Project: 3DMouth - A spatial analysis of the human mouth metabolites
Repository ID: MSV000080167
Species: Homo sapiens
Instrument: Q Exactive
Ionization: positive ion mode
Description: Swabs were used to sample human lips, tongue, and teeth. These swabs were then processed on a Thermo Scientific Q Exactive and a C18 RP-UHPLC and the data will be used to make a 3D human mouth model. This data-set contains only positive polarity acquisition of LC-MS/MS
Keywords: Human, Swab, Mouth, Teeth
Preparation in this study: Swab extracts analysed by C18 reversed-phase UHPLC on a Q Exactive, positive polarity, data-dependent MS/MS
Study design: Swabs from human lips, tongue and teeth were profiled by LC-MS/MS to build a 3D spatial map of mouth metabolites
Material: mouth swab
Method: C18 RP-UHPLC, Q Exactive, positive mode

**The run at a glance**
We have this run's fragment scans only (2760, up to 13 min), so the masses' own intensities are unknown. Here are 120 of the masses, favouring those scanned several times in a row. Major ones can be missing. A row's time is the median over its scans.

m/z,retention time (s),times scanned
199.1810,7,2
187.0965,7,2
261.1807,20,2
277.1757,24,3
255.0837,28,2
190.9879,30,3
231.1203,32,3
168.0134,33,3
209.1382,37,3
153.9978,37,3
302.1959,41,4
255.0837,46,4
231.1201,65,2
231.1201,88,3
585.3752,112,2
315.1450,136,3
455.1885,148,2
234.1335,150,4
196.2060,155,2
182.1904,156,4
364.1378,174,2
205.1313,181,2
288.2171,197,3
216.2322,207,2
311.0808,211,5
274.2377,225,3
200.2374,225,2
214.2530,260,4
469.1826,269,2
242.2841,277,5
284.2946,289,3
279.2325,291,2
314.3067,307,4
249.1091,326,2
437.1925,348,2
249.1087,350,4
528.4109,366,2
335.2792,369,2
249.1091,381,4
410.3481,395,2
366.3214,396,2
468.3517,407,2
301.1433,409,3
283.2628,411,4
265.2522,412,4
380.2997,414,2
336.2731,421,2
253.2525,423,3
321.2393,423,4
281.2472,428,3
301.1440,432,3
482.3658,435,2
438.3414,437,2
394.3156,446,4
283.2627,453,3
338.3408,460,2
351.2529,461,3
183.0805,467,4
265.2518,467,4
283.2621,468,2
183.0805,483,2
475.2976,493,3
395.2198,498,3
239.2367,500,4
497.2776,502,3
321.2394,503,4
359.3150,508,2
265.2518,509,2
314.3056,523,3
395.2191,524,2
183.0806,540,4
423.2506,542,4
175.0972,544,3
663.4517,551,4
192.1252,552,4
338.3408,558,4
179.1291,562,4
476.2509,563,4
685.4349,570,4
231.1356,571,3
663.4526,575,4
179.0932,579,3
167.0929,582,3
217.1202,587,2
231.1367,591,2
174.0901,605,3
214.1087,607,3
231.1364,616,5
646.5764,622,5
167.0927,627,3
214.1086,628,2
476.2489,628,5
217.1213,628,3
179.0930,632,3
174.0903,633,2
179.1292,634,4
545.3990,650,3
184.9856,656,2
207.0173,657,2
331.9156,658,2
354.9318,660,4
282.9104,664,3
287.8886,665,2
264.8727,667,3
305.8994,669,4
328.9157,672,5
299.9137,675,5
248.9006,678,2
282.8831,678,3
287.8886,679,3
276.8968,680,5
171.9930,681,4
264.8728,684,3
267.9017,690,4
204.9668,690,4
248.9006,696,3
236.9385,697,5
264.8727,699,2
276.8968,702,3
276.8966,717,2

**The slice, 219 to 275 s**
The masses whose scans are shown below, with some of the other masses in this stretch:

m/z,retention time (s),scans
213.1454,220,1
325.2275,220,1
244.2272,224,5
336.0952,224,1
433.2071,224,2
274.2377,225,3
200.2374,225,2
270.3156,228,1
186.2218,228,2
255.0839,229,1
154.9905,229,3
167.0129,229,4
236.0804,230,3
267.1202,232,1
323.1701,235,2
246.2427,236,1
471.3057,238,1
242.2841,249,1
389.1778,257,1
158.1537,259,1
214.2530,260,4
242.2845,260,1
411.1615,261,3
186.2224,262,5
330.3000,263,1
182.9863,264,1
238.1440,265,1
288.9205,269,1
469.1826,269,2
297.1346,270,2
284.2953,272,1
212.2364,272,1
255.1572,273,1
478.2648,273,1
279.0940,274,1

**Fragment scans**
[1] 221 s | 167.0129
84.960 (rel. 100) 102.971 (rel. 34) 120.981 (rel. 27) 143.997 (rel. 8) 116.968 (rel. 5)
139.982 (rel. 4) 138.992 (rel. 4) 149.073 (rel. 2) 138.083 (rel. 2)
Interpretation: Reads as inorganic or metal-containing ion.

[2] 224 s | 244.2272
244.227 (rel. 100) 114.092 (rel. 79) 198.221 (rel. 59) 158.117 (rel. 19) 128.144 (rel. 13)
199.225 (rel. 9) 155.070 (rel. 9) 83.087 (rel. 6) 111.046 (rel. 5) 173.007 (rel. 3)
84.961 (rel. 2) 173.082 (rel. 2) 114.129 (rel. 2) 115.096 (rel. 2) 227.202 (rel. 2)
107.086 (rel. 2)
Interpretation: Ion C14H30NO2+, likely [M+H]+ of C14H29NO2; structure open. Likely class: Carboxylic acids and derivatives. A better scan would help confirm this.
Peak formulas, by exact mass: 83.087 C6H11+; 114.092 C6H12NO+; 128.144 C8H18N+; 158.117 C8H16NO2+ loss of C6H14; 198.221 C13H28N+ loss of CH2O2; 244.227 C14H30NO2+ (precursor)

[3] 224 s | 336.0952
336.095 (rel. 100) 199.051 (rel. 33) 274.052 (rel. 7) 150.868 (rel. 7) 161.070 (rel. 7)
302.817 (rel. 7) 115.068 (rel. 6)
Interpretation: Ion C16H15N3NaO4+, likely [M+Na]+ of C16H15N3O4; structure open. A better scan would help confirm this.
Peak formulas, by exact mass: 161.070 C7H10N2NaO+; 336.095 C16H15N3NaO4+ (precursor)

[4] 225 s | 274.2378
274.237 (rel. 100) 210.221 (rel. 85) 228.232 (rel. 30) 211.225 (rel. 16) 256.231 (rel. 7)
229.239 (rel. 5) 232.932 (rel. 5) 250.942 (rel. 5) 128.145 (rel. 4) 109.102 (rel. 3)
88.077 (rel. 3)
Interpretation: Tentative composition C15H32NO3+. A better scan would help confirm this.
Peak formulas, by exact mass: 128.145 C8H18N+; 210.221 C14H28N+ loss of CH2O2 + H2O; 228.232 C14H30NO+ loss of CH2O2; 274.237 C15H32NO3+ (precursor)

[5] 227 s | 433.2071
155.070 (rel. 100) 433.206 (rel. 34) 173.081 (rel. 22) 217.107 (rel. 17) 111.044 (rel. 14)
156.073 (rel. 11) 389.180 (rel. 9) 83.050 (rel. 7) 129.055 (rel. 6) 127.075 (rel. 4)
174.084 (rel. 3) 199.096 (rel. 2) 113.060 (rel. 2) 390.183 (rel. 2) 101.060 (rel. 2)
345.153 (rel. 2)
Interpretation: [M+H]+ of C20H32O10; best candidate, uncertain: 1,4,7,14,17,20-hexaoxacyclohexacosane-8,13,21,26-tetrone, O=C1CCCCC(=O)OCCOCCOC(=O)CCCCC(=O)OCCOCCO1. Likely class: Carboxylic acids and derivatives.
Peak formulas, by exact mass: 83.050 C5H7O+; 111.044 C6H7O2+; 127.075 C7H11O2+; 129.055 C6H9O3+; 155.070 C8H11O3+; 173.081 C8H13O4+; 217.107 C10H17O5+; 389.180 C18H29O9+ loss of C2H4O; 433.206 C20H33O10+ (precursor)
Possible structures for C20H32O10 [M+H]+ (probability): 1,4,7,14,17,20-hexaoxacyclohexacosane-8,13,21,26-tetrone, O=C1CCCCC(=O)OCCOCCOC(=O)CCCCC(=O)OCCOCCO1: 0.67; not listed: 0.33

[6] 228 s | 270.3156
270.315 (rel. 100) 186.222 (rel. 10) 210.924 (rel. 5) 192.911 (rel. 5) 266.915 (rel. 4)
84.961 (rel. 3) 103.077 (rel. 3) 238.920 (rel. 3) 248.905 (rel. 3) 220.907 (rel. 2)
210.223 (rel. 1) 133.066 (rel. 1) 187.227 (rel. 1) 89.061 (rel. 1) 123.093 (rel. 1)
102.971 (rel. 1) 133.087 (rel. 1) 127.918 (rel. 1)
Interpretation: Tentative composition C18H40N+. A better scan would help confirm this.

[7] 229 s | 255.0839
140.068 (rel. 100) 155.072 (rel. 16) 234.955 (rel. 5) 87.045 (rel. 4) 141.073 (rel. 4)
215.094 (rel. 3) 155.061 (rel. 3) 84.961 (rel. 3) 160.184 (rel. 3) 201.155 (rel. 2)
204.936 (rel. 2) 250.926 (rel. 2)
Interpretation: Tentative composition C10H16NaO6+. Another ion of the same compound would help confirm this. Much of the strong signal is not assigned to this ion.

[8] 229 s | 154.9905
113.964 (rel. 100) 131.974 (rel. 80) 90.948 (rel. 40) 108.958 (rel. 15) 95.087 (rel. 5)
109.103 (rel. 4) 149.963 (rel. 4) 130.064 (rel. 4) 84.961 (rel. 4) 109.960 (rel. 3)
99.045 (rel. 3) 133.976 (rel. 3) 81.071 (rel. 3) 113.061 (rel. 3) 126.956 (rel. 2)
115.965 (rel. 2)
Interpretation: Reads as inorganic or metal-containing ion.

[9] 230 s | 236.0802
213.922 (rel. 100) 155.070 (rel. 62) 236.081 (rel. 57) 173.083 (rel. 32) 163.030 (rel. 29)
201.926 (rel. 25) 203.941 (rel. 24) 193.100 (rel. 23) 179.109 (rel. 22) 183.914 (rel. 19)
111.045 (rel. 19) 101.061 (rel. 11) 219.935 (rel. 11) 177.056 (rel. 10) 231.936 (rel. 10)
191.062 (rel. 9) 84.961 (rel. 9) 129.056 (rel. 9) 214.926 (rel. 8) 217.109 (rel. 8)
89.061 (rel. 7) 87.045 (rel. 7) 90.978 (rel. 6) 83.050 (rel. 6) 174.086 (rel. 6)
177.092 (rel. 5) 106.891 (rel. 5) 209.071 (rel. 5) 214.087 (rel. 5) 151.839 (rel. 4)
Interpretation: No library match. No formula scored well. Low-mass fragments fit 89.061 C4H9O2+, 87.045 C4H7O2+.

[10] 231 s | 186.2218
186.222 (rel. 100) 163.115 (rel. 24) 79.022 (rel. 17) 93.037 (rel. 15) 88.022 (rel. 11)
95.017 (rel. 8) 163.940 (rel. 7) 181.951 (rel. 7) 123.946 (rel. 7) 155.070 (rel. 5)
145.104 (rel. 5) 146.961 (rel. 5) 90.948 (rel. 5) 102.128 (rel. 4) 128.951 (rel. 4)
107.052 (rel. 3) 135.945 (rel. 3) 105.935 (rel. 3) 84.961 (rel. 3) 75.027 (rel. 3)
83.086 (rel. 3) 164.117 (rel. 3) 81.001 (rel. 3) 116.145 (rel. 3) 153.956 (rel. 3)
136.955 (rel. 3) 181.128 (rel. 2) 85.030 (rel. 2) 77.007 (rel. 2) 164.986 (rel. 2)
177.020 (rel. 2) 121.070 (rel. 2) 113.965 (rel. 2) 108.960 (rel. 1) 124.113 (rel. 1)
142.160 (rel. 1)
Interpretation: Tentative composition C12H28N+. Possibly formed in the source.

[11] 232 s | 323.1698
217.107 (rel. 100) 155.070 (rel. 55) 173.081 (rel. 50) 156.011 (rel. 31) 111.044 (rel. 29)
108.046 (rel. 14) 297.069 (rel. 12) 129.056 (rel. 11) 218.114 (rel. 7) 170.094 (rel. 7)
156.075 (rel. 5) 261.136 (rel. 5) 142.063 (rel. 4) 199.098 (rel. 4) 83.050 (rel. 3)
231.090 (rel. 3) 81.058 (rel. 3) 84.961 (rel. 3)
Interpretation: [M+H]+ of C14H26O8, probably bis[2-(2-hydroxyethoxy)ethyl] hexanedioate, O=C(CCCCC(=O)OCCOCCO)OCCOCCO. Likely class: Fatty Acyls.
Peak formulas, by exact mass: 111.044 C6H7O2+; 129.056 C6H9O3+; 155.070 C8H11O3+; 173.081 C8H13O4+; 217.107 C10H17O5+ (piece *C(=O)CCCCC(=O)OCCOCCO); 261.136 C12H21O6+ (piece *CCOC(=O)CCCCC(=O)OCCOCCO)
Possible structures for C14H26O8 [M+H]+ (probability): bis[2-(2-hydroxyethoxy)ethyl] hexanedioate, O=C(CCCCC(=O)OCCOCCO)OCCOCCO: 0.71; not listed: 0.29

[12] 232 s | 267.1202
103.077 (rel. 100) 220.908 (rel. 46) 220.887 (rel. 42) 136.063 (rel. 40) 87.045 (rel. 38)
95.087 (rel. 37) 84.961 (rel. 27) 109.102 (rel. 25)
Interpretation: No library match. No formula scored well. Low-mass fragments fit 109.102 C8H13+, 95.087 C7H11+, 87.045 C4H7O2+.

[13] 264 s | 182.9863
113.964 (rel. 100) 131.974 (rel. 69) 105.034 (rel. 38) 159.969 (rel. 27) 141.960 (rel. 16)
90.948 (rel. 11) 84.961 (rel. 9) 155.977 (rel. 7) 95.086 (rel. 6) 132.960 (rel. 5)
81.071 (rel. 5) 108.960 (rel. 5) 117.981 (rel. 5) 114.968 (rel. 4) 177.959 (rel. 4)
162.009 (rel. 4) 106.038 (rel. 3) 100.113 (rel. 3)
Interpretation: Reads as inorganic or metal-containing ion.

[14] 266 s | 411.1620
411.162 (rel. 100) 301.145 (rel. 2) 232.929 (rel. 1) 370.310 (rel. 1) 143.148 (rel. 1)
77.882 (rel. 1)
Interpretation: Composition C18H28NaO9+; not identified further. Another ion of the same compound would help confirm this.

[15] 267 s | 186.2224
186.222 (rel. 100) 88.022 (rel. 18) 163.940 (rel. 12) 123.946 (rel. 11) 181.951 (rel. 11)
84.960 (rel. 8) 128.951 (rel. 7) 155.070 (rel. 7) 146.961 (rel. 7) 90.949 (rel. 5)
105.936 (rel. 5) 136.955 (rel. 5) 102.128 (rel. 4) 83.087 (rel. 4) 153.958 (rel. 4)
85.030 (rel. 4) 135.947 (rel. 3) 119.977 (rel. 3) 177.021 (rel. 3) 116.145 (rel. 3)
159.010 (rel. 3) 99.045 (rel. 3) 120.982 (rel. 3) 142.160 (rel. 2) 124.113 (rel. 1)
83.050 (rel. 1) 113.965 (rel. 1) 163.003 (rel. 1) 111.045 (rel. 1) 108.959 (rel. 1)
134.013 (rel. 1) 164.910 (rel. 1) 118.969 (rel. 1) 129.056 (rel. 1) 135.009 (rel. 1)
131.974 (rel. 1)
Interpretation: Tentative composition C12H28N+. Possibly formed in the source.

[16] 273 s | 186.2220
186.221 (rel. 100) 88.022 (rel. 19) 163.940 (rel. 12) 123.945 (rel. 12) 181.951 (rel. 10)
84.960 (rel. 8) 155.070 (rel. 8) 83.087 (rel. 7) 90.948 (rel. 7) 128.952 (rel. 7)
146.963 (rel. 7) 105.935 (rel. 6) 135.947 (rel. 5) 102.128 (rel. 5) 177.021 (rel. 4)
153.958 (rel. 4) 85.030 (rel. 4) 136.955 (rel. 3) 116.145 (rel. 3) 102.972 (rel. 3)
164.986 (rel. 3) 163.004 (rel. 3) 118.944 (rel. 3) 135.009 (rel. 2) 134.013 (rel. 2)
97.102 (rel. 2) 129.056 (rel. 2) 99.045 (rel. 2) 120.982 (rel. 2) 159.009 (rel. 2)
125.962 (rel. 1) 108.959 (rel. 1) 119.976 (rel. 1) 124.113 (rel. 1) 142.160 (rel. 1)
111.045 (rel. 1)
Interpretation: Tentative composition C12H28N+. Possibly formed in the source.

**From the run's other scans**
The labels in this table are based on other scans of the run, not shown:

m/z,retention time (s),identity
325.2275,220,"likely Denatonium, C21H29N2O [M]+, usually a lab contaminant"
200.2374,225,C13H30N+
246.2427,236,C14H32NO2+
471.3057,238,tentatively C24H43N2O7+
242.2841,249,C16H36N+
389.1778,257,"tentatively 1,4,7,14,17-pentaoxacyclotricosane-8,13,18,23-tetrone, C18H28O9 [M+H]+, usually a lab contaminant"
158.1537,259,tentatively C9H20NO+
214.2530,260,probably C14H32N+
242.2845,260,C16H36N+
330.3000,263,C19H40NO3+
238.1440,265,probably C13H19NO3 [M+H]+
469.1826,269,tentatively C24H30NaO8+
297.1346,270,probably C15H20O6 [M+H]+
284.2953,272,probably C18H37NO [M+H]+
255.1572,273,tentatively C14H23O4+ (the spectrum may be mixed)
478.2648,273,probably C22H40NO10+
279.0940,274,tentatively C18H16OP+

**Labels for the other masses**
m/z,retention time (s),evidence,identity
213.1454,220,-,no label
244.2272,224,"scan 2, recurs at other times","probably C14H29NO2 [M+H]+ (perhaps background, or a peak's tail)"
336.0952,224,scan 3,probably C16H15N3O4 [M+Na]+
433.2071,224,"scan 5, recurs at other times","tentatively 1,4,7,14,17,20-hexaoxacyclohexacosane-8,13,21,26-tetrone, C20H32O10 [M+H]+, usually a lab contaminant (perhaps background, or a peak's tail)"
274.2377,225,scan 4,tentatively C15H32NO3+
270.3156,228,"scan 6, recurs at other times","tentatively C18H40N+ (perhaps background, or a peak's tail)"
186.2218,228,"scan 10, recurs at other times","tentatively C12H28N+ (perhaps background, or a peak's tail)"
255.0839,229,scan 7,tentatively C10H16NaO6+ (the spectrum may be mixed)
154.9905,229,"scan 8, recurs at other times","probably an inorganic or metal-containing ion (perhaps background, or a peak's tail)"
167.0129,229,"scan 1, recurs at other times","probably an inorganic or metal-containing ion (perhaps background, or a peak's tail)"
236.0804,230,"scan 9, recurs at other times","no label (perhaps background, or a peak's tail)"
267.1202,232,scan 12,no label
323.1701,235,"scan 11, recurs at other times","likely bis[2-(2-hydroxyethoxy)ethyl] hexanedioate, C14H26O8 [M+H]+, usually a lab contaminant (perhaps background, or a peak's tail)"
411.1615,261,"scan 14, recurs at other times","probably C18H28NaO9+ (perhaps background, or a peak's tail)"
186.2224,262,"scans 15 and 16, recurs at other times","tentatively C12H28N+ (perhaps background, or a peak's tail)"
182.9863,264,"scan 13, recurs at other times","probably an inorganic or metal-containing ion (perhaps background, or a peak's tail)"
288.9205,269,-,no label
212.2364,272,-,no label